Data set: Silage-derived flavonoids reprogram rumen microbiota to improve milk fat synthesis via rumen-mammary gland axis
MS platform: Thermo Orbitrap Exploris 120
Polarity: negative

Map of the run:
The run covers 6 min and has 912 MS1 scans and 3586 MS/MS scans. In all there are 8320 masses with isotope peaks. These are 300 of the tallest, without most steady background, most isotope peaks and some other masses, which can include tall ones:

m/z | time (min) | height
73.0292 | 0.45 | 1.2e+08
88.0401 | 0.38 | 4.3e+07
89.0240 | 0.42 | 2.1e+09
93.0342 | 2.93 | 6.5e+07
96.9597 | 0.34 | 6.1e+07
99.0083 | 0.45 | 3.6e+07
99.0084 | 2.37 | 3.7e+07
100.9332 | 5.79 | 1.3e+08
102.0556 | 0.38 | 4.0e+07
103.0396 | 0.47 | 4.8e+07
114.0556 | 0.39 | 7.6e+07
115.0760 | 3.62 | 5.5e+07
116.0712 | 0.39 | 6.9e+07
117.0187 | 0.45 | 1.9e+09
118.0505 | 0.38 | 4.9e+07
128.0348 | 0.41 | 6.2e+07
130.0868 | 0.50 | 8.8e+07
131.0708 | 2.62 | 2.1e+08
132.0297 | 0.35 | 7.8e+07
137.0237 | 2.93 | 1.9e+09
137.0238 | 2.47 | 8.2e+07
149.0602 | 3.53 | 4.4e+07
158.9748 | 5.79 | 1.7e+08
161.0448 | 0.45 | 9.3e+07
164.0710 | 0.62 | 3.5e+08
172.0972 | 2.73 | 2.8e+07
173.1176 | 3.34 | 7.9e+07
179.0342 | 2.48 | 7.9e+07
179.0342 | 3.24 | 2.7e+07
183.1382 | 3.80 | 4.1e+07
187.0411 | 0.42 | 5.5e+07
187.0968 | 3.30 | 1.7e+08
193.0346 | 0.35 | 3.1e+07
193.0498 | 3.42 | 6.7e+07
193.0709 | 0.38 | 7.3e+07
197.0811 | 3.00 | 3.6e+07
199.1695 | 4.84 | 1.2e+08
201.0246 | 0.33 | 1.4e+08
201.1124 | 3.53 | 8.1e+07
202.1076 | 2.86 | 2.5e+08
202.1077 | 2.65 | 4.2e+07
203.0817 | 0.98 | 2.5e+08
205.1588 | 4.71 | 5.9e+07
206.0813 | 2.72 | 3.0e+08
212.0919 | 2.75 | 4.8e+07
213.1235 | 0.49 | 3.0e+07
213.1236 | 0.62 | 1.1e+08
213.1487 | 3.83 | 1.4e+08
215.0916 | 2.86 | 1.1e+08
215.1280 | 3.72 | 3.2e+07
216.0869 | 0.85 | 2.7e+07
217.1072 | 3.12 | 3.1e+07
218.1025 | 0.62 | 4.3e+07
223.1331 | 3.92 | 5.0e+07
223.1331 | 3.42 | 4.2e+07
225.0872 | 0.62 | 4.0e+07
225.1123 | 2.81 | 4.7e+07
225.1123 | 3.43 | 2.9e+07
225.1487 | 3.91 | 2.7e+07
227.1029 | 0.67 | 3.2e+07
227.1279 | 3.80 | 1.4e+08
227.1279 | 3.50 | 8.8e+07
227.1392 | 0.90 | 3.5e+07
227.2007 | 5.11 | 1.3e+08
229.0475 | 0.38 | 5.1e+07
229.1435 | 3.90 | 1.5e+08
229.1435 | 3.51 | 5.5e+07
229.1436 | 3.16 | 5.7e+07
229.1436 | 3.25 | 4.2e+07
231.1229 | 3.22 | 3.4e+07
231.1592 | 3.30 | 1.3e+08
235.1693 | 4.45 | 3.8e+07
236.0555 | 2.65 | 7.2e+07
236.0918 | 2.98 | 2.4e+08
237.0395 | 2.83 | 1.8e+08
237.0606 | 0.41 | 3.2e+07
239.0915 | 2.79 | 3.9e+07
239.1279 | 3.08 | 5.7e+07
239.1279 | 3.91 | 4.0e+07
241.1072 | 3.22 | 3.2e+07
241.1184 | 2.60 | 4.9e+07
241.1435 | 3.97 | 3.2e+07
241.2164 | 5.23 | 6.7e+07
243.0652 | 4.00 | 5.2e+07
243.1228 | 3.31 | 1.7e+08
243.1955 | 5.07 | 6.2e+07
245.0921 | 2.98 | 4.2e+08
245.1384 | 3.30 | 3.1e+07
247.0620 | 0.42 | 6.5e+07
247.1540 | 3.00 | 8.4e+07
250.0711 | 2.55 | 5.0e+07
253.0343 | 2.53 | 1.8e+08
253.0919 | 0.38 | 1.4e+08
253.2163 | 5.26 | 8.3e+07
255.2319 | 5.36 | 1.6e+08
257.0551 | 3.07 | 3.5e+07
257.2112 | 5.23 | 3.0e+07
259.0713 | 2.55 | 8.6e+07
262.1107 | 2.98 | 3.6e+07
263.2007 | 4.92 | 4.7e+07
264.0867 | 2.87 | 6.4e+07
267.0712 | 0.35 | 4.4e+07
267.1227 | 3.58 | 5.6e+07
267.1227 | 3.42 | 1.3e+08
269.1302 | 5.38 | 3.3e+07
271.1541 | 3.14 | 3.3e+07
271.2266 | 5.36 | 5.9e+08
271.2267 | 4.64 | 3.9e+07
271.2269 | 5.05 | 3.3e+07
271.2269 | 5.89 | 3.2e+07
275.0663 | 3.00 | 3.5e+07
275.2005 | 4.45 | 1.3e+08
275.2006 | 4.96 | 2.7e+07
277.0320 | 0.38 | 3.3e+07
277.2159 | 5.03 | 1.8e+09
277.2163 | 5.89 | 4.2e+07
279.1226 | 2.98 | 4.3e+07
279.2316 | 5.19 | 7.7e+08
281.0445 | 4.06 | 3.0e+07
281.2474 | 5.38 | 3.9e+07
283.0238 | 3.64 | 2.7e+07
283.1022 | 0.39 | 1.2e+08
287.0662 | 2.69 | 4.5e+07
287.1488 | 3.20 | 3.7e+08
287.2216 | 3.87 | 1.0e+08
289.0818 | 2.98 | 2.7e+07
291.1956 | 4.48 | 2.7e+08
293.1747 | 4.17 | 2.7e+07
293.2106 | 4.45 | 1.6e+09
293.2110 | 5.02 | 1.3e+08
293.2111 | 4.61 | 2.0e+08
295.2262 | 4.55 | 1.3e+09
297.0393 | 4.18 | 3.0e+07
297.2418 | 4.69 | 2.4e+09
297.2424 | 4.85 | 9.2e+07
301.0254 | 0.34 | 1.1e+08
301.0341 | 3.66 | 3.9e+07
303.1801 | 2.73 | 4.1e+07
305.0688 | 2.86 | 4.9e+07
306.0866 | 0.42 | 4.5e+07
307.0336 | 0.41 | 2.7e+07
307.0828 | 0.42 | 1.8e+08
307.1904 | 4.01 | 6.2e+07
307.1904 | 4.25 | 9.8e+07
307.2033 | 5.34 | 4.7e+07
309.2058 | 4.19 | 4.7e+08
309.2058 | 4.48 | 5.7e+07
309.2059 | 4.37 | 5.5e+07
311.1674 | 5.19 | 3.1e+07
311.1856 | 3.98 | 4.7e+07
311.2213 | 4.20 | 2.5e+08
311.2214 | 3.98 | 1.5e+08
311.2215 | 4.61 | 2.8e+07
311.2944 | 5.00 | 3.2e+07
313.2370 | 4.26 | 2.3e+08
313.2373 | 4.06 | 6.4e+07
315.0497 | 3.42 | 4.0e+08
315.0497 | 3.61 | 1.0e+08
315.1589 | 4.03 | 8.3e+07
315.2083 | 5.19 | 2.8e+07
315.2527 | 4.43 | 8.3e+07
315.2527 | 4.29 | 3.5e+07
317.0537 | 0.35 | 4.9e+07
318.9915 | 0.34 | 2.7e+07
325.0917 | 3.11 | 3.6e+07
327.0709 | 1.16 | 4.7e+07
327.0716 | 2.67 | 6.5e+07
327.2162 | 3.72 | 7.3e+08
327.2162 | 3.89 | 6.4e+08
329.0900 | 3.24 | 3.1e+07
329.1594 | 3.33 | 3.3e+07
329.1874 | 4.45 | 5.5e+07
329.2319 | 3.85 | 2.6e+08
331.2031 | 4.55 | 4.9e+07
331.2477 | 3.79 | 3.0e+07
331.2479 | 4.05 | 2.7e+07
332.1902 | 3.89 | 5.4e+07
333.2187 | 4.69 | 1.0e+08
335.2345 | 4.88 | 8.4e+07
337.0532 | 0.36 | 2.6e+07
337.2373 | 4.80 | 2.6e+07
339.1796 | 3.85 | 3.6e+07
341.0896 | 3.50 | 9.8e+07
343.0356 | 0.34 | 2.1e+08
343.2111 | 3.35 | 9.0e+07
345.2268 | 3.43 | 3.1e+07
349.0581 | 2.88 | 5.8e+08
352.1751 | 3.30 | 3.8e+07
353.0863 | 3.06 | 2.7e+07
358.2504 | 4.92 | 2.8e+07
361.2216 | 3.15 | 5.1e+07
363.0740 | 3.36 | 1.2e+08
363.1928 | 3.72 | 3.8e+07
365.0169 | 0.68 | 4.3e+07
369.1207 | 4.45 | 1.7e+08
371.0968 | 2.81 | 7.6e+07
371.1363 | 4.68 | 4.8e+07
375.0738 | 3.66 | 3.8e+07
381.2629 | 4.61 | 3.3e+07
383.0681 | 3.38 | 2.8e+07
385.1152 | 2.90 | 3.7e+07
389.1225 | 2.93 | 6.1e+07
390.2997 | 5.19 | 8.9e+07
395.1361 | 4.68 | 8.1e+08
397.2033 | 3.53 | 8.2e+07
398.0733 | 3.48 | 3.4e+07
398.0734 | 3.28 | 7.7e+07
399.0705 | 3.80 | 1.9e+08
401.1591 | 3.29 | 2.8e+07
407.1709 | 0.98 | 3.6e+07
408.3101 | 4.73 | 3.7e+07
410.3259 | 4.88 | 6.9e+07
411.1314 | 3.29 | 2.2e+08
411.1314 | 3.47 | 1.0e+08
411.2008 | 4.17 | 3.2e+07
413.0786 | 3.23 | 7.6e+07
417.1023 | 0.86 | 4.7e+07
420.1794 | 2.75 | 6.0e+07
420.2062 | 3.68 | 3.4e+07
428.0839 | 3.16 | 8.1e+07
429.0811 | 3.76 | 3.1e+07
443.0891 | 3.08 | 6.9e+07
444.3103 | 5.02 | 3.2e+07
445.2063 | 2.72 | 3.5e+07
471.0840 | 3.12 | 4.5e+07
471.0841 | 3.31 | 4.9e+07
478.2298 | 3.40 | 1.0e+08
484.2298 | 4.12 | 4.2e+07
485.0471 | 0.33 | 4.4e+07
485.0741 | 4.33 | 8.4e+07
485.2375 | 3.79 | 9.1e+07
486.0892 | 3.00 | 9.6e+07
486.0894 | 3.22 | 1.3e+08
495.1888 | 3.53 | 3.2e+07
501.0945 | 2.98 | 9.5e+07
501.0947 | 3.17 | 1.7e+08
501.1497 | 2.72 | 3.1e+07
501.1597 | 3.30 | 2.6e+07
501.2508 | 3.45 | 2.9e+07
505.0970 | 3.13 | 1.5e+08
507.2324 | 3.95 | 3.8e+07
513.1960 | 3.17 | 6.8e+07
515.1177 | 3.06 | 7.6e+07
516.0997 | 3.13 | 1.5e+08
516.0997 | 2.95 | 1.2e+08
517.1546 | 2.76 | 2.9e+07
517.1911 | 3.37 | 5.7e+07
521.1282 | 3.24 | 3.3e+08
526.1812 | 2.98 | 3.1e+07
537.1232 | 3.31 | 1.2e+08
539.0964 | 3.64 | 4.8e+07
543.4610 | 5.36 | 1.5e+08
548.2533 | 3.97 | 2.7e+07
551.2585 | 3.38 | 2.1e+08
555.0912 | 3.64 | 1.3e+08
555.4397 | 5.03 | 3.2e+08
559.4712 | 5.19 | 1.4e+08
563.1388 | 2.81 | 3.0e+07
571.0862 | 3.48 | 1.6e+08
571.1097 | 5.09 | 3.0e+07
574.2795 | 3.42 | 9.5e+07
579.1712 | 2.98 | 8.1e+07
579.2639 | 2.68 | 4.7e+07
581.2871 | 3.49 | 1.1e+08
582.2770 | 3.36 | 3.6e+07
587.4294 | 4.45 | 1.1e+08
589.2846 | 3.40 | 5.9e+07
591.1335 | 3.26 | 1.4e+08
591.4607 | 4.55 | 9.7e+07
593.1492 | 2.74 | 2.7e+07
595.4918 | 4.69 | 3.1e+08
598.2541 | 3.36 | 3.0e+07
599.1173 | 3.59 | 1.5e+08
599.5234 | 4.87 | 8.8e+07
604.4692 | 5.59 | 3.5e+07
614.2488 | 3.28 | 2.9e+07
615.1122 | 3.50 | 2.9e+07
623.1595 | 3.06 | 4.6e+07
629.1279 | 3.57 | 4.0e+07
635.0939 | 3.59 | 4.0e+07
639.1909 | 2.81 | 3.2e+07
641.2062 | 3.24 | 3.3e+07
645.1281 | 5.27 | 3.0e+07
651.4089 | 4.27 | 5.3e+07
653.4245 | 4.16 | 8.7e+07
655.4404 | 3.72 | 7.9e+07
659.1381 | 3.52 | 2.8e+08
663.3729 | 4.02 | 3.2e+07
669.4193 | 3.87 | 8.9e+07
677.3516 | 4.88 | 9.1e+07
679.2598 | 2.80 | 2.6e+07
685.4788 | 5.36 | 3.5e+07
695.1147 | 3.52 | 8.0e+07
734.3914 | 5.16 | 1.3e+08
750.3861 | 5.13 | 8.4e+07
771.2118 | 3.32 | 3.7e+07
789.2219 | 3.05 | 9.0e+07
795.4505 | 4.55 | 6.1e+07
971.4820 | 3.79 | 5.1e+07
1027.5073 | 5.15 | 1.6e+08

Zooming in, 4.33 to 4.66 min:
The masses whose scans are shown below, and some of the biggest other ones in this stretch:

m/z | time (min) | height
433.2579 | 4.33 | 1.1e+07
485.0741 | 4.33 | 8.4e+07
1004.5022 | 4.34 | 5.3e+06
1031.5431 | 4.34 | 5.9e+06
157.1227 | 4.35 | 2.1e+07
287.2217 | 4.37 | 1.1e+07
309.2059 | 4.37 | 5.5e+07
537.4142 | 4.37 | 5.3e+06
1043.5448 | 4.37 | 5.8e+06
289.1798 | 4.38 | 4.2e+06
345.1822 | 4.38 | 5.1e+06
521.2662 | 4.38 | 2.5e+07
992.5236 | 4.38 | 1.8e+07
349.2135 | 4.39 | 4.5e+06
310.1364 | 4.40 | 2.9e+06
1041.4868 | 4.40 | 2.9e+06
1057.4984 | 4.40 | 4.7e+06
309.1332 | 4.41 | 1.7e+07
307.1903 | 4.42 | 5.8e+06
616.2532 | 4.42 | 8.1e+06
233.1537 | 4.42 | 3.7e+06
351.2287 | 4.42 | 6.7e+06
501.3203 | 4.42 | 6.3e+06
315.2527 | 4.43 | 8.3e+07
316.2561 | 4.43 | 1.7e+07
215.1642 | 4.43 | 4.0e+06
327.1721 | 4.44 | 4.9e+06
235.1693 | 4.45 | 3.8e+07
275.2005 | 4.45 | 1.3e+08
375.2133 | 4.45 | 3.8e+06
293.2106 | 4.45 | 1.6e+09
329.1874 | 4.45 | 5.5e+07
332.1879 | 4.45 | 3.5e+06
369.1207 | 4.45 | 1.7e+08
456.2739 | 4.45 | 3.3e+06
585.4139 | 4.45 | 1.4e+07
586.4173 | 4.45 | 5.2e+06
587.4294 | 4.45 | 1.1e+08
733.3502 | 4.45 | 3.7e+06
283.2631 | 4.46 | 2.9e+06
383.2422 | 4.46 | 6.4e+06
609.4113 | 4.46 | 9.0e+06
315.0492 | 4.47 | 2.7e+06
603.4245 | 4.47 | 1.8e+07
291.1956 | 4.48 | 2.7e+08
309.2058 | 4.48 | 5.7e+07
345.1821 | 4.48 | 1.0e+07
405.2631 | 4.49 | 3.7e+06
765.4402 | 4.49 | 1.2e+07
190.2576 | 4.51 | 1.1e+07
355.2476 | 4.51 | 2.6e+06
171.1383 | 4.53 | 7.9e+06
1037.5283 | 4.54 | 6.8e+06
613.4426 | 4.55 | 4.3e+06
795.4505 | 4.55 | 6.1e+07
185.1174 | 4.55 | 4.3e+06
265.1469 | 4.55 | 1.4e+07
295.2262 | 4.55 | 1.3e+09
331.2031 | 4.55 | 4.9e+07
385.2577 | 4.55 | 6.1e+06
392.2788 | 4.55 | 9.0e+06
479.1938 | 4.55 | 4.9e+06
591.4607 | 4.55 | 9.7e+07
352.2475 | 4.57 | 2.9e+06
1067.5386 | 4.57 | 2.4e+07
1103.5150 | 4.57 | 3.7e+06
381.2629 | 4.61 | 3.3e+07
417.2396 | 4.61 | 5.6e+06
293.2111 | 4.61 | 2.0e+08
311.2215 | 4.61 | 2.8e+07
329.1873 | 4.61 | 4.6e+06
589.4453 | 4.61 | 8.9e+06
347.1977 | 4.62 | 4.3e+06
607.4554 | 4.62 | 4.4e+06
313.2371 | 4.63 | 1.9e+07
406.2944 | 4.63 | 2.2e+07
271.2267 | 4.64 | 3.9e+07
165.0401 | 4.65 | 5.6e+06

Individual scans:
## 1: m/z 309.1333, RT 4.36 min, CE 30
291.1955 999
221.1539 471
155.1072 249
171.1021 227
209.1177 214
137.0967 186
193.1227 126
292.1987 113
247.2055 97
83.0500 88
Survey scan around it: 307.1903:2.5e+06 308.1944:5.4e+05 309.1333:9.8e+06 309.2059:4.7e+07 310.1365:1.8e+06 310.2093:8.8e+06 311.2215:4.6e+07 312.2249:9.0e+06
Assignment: Tentative composition C16H21O6-. The spectrum may be mixed.
Fragment ions:
- 221.1539 C14H21O2- (loss of C2O4)
- 209.1177 C12H17O3-
- 193.1227 C12H17O2-
- 171.1021 C9H15O3-
- 155.1072 C9H15O2-
- 137.0967 C9H13O-
- 83.0500 C5H7O-

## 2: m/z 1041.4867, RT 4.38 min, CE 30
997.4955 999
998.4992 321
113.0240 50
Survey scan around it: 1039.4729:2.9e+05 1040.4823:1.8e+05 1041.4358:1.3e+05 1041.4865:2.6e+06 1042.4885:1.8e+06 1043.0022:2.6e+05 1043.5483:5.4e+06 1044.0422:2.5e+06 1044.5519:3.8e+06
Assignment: C51H77O22-; most likely C51H78O22 as [M-H]-. No structure assigned.
Fragment ions:
- 997.4955 C50H77O20- (loss of CO2)
- 113.0240 C5H5O3-

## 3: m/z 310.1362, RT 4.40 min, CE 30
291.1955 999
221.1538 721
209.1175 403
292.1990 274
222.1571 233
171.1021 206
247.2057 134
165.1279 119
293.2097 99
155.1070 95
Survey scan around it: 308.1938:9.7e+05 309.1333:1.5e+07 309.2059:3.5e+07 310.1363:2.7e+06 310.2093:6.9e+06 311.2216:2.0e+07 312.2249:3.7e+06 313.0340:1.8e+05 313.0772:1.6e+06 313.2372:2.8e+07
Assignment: Fragments with one fitting formula: 171.1021 C9H15O3-, 155.1070 C9H15O2-. The spectrum may be mixed.

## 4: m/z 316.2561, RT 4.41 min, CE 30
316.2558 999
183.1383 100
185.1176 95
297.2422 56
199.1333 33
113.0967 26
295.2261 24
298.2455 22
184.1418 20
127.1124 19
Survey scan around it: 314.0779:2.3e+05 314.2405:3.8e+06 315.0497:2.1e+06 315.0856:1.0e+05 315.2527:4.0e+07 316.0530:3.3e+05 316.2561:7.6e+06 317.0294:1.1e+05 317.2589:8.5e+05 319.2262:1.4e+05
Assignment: C18H35O4-; most likely C18H36O4 as [M-H]-. No structure assigned. The selected precursor is its M+1 isotope peak.

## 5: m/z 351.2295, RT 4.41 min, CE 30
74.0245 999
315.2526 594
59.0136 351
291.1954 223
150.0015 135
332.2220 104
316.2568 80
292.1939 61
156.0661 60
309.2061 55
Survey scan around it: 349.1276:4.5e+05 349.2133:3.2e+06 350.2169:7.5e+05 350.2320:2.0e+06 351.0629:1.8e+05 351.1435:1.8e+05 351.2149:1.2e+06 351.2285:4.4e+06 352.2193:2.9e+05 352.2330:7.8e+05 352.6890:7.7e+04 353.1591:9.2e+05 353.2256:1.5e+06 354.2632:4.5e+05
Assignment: Tentative composition C18H36ClO4-. Another ion of the same compound would help confirm this.

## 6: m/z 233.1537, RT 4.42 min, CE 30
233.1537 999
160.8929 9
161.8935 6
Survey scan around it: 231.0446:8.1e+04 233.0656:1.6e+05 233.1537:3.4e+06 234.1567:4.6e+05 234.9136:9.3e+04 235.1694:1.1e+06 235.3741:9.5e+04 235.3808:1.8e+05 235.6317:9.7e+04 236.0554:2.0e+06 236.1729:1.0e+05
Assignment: Tentative composition C15H21O2-. A better scan would help confirm this.

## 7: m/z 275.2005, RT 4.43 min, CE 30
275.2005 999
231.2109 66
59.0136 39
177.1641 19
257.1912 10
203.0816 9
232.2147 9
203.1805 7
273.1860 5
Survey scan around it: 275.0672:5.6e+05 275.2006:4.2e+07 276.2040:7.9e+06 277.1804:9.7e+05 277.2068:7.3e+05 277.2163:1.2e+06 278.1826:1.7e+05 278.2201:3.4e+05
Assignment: Likely the lipid FA 18:4 (C18H28O2, [M-H]-).
Fragment ions:
- 275.2005 C18H27O2- (precursor)
- 231.2109 C17H27- (loss of CO2)
- 203.1805 C15H23- (loss of C3H4O2)
- 177.1641 C13H21- (loss of C5H6O2)
- 59.0136 C2H3O2-

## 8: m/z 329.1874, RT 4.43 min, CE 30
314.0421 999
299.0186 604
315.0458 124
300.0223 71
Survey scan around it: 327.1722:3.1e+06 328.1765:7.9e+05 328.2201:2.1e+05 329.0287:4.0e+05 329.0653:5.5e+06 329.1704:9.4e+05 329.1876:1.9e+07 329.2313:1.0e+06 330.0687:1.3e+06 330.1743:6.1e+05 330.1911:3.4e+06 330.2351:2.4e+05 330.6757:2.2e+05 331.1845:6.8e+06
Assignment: Composition C18H30ClO3-; not identified further. Another ion of the same compound would help confirm this. Some main peaks are unassigned, so the spectrum may be mixed.

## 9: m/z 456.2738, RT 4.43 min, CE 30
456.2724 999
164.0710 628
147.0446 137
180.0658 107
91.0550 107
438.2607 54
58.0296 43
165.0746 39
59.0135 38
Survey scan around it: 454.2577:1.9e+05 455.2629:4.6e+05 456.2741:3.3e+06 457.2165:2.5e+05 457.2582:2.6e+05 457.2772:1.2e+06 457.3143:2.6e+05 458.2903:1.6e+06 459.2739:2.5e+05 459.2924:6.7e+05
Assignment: C27H38NO5-; most likely C27H39NO5 as [M-H]-. No structure assigned. Likely class: Carboxylic acids and derivatives.
Fragment ions:
- 456.2724 C27H38NO5- (precursor)
- 180.0658 C9H10NO3-
- 164.0710 C9H10NO2-
- 147.0446 C9H7O2-
- 91.0550 C7H7-
- 59.0135 C2H3O2-
- 58.0296 C2H4NO-

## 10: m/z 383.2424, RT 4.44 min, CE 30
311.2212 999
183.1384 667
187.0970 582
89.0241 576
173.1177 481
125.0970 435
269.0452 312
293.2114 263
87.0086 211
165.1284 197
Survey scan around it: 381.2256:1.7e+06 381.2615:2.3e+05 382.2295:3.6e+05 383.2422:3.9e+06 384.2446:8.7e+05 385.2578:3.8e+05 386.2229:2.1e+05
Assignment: Formula candidates: C21H35O6- 0.89. Under C21H35O6-: fragment formulas: 311.2212 C18H31O4-, 293.2114 C18H29O3-, 187.0970 C9H15O4-, 183.1384 C11H19O2-, 173.1177 C9H17O3-, 165.1284 C11H17O-, 125.0970 C8H13O-, 89.0241 C3H5O3-, 87.0086 C3H3O3-.

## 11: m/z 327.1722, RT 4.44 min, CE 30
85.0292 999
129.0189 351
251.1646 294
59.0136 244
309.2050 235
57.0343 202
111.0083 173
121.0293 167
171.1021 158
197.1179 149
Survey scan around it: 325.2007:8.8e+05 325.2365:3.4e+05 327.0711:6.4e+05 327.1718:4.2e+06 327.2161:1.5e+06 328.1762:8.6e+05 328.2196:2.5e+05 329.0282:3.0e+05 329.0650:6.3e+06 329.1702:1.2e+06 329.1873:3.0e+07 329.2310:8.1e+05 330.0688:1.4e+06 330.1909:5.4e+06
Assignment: Tentatively the lipid FA 18:4;O (C18H28O3, [M+Cl]-). Another ion of the same compound would help confirm this.
Fragment ions:
- 251.1646 C15H23O3- (loss of C3H5Cl)
- 197.1179 C11H17O3-
- 171.1021 C9H15O3-
- 121.0293 C7H5O2-
- 111.0083 C5H3O3-
- 85.0292 C4H5O2-
- 59.0136 C2H3O2-
- 57.0343 C3H5O-

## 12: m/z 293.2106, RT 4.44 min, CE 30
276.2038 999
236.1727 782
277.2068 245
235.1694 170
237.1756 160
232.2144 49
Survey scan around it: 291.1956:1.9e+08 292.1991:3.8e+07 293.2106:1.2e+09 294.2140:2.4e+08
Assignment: Comes out with scan 8, and together they fit one molecule, C18H30O3, as [M+Cl]- there and [M-H]- here. The ion is then C18H29O3-.

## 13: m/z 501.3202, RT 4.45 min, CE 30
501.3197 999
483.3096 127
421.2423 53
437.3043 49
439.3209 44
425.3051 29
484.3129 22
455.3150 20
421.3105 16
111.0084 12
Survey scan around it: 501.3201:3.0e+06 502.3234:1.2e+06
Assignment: Composition C30H45O6-; not identified further. Likely class: Prenol lipids.
Fragment ions:
- 501.3197 C30H45O6- (precursor)
- 483.3096 C30H43O5- (loss of H2O)
- 455.3150 C29H43O4- (loss of CH2O2)
- 439.3209 C29H43O3- (loss of CH2O3)
- 437.3043 C29H41O3- (loss of CH2O2 + H2O)
- 425.3051 C28H41O3- (loss of C2H4O3)
- 421.3105 C29H41O2- (loss of CH4O4)
- 111.0084 C5H3O3-

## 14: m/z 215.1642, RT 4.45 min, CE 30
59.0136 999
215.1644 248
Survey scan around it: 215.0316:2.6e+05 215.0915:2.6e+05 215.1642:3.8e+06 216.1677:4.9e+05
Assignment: Composition C12H23O3-; not identified further.
Fragment ions:
- 215.1644 C12H23O3- (precursor)
- 59.0136 C2H3O2-

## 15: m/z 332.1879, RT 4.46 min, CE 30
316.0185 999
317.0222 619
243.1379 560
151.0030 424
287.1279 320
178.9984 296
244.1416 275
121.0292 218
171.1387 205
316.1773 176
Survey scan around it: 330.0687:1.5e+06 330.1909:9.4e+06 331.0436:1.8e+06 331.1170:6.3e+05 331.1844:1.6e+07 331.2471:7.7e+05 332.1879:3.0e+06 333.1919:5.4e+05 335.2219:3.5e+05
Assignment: Fragments with one fitting formula: 171.1387 C10H19O2-.

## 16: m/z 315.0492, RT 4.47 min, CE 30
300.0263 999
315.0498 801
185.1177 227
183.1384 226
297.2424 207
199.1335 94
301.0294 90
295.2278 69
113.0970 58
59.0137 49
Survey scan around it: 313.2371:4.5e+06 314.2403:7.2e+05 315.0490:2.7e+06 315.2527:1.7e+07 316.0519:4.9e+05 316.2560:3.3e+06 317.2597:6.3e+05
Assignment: Composition C16H11O7-; not identified further.
Fragment ions:
- 315.0498 C16H11O7- (precursor)
- 300.0263 C15H8O7-•
- 59.0137 C2H3O2-

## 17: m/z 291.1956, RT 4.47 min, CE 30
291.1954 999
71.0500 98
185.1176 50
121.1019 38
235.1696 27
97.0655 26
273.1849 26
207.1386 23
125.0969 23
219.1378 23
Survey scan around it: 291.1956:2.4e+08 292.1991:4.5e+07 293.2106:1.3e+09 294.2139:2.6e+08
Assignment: Composition C18H27O3-; not identified further. Likely class: Fatty Acyls.
Fragment ions:
- 291.1954 C18H27O3- (precursor)
- 273.1849 C18H25O2- (loss of H2O)
- 235.1696 C15H23O2- (loss of C3H4O)
- 219.1378 C14H19O2- (loss of C4H8O)
- 207.1386 C13H19O2- (loss of C5H8O)
- 185.1176 C10H17O3-
- 125.0969 C8H13O-
- 121.1019 C9H13-
- 97.0655 C6H9O-
- 71.0500 C4H7O-

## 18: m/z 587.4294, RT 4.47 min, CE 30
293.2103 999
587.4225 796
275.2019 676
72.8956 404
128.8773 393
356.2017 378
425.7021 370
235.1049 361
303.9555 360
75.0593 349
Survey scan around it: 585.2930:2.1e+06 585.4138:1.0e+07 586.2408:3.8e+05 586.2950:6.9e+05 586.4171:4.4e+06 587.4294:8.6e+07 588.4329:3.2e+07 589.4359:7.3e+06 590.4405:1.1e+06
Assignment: Elutes with scan 8, and the two masses fit one molecule, C18H30O3, as [M+Cl]- there and [2M-H]- here. The ion is then C36H59O6-.

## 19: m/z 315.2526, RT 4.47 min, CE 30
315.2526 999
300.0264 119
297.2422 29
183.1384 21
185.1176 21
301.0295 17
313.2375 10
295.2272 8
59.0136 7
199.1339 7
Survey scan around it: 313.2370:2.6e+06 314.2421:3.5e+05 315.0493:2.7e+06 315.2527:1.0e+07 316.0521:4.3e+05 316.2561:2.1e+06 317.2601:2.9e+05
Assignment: Composition C18H35O4-; not identified further.

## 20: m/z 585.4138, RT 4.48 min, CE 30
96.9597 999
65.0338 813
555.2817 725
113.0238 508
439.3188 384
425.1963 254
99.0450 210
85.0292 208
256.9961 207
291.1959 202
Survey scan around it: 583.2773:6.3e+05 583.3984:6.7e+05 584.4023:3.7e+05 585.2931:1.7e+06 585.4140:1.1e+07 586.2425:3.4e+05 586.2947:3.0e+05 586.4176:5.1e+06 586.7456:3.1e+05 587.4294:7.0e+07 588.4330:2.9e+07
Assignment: Tentative composition C36H57O6-. Another ion of the same compound would help confirm this.

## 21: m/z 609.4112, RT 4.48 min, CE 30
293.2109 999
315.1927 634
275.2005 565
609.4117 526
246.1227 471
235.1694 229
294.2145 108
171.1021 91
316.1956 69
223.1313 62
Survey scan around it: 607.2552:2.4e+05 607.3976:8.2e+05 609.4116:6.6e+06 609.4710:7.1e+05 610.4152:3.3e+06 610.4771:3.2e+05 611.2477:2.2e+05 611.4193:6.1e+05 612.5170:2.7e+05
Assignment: Appears at about the same time as scan 8, and the two masses fit one molecule, C18H30O3, as [M+Cl]- there and [2M+Na-2H]- here. So this ion is probably C36H58NaO6-.
Fragment ions:
- 609.4117 C36H58NaO6- (precursor)
- 315.1927 C18H28NaO3-
- 293.2109 C18H29O3-
- 275.2005 C18H27O2-
- 246.1227 C13H19NaO3-•
- 235.1694 C15H23O2-
- 223.1313 C11H20NaO3-
- 171.1021 C9H15O3-

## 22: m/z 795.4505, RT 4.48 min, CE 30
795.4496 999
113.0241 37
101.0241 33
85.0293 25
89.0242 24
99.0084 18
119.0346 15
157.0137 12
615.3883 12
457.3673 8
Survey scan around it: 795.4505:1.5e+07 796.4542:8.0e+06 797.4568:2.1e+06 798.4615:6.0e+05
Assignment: Composition C42H67O14-; not identified further. Likely class: Prenol lipids.
Fragment ions:
- 795.4496 C42H67O14- (precursor)
- 615.3883 C36H55O8-
- 457.3673 C30H49O3-
- 157.0137 C6H5O5-
- 119.0346 C4H7O4-
- 113.0241 C5H5O3-
- 101.0241 C4H5O3-
- 99.0084 C4H3O3-
- 89.0242 C3H5O3-
- 85.0293 C4H5O2-

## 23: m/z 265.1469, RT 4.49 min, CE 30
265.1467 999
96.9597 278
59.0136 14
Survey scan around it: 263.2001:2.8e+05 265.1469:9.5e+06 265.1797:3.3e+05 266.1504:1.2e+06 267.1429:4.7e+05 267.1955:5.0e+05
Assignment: Likely Dodecyl sulfate, CCCCCCCCCCCCOS(=O)(=O)O or a close isomer (C12H26O4S, [M-H]-). Likely class: Organic sulfuric acids and derivatives.
Fragment ions:
- 265.1467 C12H25O4S- (precursor)
- 96.9597 HO4S-
- 59.0136 C2H3O2-

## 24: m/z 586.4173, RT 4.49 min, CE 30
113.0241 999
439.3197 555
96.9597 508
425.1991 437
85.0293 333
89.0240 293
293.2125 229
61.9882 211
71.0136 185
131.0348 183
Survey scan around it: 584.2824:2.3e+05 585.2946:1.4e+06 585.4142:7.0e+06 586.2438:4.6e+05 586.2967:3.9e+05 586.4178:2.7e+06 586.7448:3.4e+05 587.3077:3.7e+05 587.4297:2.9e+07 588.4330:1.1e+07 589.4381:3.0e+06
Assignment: Fragments with one fitting formula: 131.0348 C5H7O4-, 113.0241 C5H5O3-, 89.0240 C3H5O3-, 85.0293 C4H5O2-, 71.0136 C3H3O2-. Often a marker: 113.0241 (hexuronic acid or hexose fragment), 89.0240 (lactate); isomers are possible.

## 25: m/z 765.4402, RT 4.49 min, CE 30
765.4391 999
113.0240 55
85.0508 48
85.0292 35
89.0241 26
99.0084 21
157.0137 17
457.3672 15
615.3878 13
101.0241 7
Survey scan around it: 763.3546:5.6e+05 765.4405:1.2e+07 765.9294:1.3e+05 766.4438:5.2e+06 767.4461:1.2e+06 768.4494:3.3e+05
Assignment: Tentatively Soyasaponin IV, CC1(C)CC(O)C2(C)CCC3(C)C(=CCC4C5(C)CCC(OC6OC(C(=O)O)C(O)C(O)C6OC6OCC(O)C(O)C6O)C(C)(CO)C5CCC43C)C2C1 or a related isomer (C41H66O13, [M-H]-).
Fragment ions:
- 765.4391 C41H65O13- (precursor)
- 615.3878 C36H55O8-
- 457.3672 C30H49O3-
- 157.0137 C6H5O5-
- 113.0240 C5H5O3-
- 101.0241 C4H5O3-
- 99.0084 C4H3O3-
- 89.0241 C3H5O3-
- 85.0292 C4H5O2-
Chance of each structure for C41H66O13 [M-H]-:
- Soyasaponin IV, CC1(C)CC(O)C2(C)CCC3(C)C(=CCC4C5(C)CCC(OC6OC(C(=O)O)C(O)C(O)C6OC6OCC(O)C(O)C6O)C(C)(CO)C5CCC43C)C2C1 (0.12)
- CC1(C)CC(O)C2(C)CCC3(C)C(=CCC4C5(C)CCC(OC6OC(C(=O)O)C(O)C(O)C6OC6OC(CO)C(O)C6O)C(C)(CO)C5CCC43C)C2C1 (0.04)
- CC1(C)CCC2(C(=O)O)CCC3(C)C(CCC4C5(C)CCCC(C)(OC6OC(C(=O)O)C(OC7OC(CO)C(O)C7O)C(O)C6O)C5CCC43C)C2(C)C1 (0.04)
- other (0.80)

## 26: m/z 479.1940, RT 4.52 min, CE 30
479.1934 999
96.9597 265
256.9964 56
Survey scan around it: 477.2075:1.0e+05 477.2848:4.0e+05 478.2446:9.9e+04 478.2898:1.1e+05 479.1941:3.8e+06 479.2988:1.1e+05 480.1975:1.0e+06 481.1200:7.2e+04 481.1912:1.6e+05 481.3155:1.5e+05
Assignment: C21H35O10S-; most likely C21H36O10S as [M-H]-. No structure assigned.
Fragment ions:
- 479.1934 C21H35O10S- (precursor)
- 256.9964 C6H9O9S-
- 96.9597 HO4S-

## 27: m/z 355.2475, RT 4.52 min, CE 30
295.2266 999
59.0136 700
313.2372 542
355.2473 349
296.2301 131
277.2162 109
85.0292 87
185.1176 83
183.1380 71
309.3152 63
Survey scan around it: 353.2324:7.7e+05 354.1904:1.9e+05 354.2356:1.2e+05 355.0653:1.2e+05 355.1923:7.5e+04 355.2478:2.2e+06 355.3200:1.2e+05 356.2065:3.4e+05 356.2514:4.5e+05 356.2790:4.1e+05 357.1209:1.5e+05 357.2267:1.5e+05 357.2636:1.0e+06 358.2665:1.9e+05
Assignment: Composition C20H35O5-; not identified further.
Fragment ions:
- 355.2473 C20H35O5- (precursor)
- 313.2372 C18H33O4- (loss of C2H2O)
- 295.2266 C18H31O3- (loss of C2H4O2)
- 277.2162 C18H29O2- (loss of C2H6O3)
- 185.1176 C10H17O3-
- 183.1380 C11H19O2-
- 85.0292 C4H5O2-
- 59.0136 C2H3O2-

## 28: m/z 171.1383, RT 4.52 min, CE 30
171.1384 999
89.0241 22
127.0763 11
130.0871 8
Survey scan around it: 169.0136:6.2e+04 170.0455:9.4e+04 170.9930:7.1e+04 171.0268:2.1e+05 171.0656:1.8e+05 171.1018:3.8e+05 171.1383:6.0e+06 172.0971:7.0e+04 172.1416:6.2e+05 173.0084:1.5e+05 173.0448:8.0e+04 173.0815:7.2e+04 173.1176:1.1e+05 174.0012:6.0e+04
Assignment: Tentative composition C10H19O2-.

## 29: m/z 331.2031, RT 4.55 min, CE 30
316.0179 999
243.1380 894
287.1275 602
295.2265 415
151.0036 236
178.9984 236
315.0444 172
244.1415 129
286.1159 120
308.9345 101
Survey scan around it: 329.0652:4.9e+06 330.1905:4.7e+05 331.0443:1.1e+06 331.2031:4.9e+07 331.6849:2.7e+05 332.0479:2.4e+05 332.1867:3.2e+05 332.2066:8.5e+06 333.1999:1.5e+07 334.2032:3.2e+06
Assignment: Tentative composition C18H32ClO3-.

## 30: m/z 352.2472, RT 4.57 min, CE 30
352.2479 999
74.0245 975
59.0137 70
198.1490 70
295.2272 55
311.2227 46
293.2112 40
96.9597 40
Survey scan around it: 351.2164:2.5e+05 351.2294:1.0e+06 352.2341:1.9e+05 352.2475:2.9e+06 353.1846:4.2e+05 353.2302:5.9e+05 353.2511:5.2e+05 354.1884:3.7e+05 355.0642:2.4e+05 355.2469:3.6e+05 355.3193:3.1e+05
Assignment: Formula candidates: C20H34NO4- 0.59. Top candidate: [M-H]- of C20H35NO4. Under C20H34NO4-: assigned product ions: 311.2227 C18H31O4-, 295.2272 C18H31O3-, 293.2112 C18H29O3-, 198.1490 C11H20NO2-, 74.0245 C2H4NO2-, 59.0137 C2H3O2-.

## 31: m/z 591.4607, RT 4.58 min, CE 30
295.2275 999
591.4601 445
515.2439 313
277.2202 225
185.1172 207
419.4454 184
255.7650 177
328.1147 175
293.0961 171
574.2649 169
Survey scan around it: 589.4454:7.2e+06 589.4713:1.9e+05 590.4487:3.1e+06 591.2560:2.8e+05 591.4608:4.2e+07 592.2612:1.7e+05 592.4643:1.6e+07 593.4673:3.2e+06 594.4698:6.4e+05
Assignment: Appears at about the same time as scan 29, and the two masses fit one molecule, C18H32O3, as [M+Cl]- there and [2M-H]- here. That would make the ion C36H63O6-.

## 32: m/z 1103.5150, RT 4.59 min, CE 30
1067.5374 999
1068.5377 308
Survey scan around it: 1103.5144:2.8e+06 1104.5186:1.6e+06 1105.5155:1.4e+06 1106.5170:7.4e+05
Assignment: Tentatively Soyasaponin bg, CC1=C(O)C(=O)CC(OC2CC(C)(C)CC3C4=CCC5C6(C)CCC(OC7OC(C(=O)O)C(O)C(O)C7OC7OC(CO)C(O)C(O)C7OC7OC(C)C(O)C(O)C7O)C(C)(CO)C6CCC5(C)C4(C)CCC23C)O1 or a related isomer (C54H84O21, [M+Cl]-). Likely class: Prenol lipids. Another ion of the same compound would help confirm this.
Fragment ions:
- 1067.5374 C54H83O21- (loss of HCl)

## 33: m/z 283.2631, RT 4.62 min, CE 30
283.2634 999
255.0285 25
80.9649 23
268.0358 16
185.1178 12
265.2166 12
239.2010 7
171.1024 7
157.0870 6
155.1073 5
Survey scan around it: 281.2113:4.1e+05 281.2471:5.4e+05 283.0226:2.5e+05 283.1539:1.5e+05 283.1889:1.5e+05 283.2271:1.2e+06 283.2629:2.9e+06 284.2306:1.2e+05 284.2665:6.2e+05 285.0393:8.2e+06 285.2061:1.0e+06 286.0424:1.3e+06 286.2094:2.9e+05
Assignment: C18H35O2-; most likely C18H36O2 as [M-H]-. No structure assigned.

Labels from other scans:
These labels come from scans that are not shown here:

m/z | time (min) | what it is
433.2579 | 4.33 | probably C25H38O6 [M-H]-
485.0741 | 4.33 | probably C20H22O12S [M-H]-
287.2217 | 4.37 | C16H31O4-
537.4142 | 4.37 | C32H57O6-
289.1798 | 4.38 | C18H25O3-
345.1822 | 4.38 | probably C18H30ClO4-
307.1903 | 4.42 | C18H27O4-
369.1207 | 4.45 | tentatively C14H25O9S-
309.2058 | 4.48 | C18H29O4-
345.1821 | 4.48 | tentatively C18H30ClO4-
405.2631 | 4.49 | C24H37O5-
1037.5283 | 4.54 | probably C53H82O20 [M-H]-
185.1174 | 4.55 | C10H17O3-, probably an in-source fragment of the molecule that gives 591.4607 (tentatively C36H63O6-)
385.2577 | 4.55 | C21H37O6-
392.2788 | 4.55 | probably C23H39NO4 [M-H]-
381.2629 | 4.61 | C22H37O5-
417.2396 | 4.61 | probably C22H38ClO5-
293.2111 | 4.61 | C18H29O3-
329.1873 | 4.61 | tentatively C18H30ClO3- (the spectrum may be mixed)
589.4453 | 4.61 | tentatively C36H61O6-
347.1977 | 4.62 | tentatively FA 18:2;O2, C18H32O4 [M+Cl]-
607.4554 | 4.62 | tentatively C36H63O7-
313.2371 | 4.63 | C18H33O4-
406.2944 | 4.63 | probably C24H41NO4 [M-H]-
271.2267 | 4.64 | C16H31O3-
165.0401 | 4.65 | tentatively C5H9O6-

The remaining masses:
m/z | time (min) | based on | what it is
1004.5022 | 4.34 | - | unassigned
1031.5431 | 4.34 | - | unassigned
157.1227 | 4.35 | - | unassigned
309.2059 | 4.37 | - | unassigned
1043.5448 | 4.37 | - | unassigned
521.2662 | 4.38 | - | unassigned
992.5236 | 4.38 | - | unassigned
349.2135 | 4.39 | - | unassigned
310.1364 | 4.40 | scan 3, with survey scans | probably an isotope peak of 309.1332
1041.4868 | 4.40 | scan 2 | probably C51H78O22 [M-H]-
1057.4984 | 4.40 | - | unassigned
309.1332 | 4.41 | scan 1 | tentatively C16H21O6- (the spectrum may be mixed)
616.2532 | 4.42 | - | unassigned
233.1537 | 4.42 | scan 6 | tentatively C15H21O2-
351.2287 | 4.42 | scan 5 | tentatively C18H36ClO4-
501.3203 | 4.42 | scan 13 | C30H45O6-
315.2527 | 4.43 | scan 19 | probably C18H35O4-
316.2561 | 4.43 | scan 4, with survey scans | probably an isotope peak of 315.2527
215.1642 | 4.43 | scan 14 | C12H23O3-
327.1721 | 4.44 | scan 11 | tentatively FA 18:4;O, C18H28O3 [M+Cl]-
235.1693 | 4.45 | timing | probably an in-source fragment of the molecule that gives 293.2106 (C18H30O3)
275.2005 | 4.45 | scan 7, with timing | likely FA 18:4, C18H28O2 [M-H]-, though it may just be [M-H-H2O]- of the molecule that gives 293.2106 (C18H30O3)
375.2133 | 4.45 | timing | probably [M-H+CH3COONa]- of the molecule that gives 293.2106 (C18H30O3)
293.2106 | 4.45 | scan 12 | probably C18H29O3- (the spectrum may be mixed), which with 329.1874, 375.2133, 587.4294, 609.4113 and 235.1693 fits [M-H]- of C18H30O3
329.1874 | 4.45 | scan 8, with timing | probably [M+Cl]- of the molecule that gives 293.2106 (C18H30O3)
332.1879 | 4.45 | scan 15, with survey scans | probably an isotope peak of 329.1874
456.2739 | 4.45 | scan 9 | probably C27H39NO5 [M-H]-
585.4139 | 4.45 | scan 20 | tentatively C36H57O6-
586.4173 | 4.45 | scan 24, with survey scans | probably an isotope peak of 585.4139
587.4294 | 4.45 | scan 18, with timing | probably [2M-H]- of the molecule that gives 293.2106 (C18H30O3)
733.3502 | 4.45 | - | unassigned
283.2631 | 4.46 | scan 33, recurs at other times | probably C18H36O2 [M-H]- (perhaps background, or a peak's tail)
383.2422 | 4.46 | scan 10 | unassigned
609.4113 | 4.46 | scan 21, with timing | probably [2M+Na-2H]- of the molecule that gives 293.2106 (C18H30O3)
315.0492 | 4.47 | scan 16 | C16H11O7-
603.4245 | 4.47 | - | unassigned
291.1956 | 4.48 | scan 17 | C18H27O3-
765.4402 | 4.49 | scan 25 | tentatively Soyasaponin IV or an isomer, C41H66O13 [M-H]-
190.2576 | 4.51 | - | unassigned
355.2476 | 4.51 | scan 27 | C20H35O5-
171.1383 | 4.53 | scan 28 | tentatively C10H19O2-
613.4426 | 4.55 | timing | probably [2M+Na-2H]- of the molecule that gives 331.2031 (tentatively C18H32O3)
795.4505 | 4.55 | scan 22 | C42H67O14-
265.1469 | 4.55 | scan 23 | likely Dodecyl sulfate or an isomer, C12H26O4S [M-H]-, usually a lab contaminant
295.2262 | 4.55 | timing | probably [M-H]- of the molecule that gives 331.2031 (tentatively C18H32O3)
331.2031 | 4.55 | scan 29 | tentatively C18H32ClO3-, which with 295.2262, 591.4607 and 613.4426 fits [M+Cl]- of C18H32O3
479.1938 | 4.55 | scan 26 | probably C21H36O10S [M-H]-
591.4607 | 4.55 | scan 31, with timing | probably [2M-H]- of the molecule that gives 331.2031 (tentatively C18H32O3)
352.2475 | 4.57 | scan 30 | unassigned
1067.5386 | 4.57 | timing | probably [M-H]- of the molecule that gives 1103.5150 (tentatively Soyasaponin bg or an isomer)
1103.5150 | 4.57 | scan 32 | tentatively Soyasaponin bg or an isomer, C54H84O21 [M+Cl]-
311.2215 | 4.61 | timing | probably [M-H]- of the molecule that gives 347.1977 (tentatively FA 18:2;O2)

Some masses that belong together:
- At 4.45 min, 6 masses probably come from one molecule, C18H30O3: 293.2106 [M-H]-, 329.1874 [M+Cl]-, 375.2133 [M-H+CH3COONa]-, 587.4294 [2M-H]-, 609.4113 [2M+Na-2H]- and 235.1693 fragment.
- At 4.55 min, 4 masses probably come from one molecule, C18H32O3: 331.2031 [M+Cl]-, 295.2262 [M-H]-, 591.4607 [2M-H]- and 613.4426 [2M+Na-2H]-.
- At 4.57 min, 2 masses probably come from one molecule, tentatively Soyasaponin bg or an isomer (C54H84O21): 1103.5150 [M+Cl]- and 1067.5386 [M-H]-.
- At 4.62 min, 2 masses probably come from one molecule, tentatively FA 18:2;O2 (C18H32O4): 347.1977 [M+Cl]- and 311.2215 [M-H]-.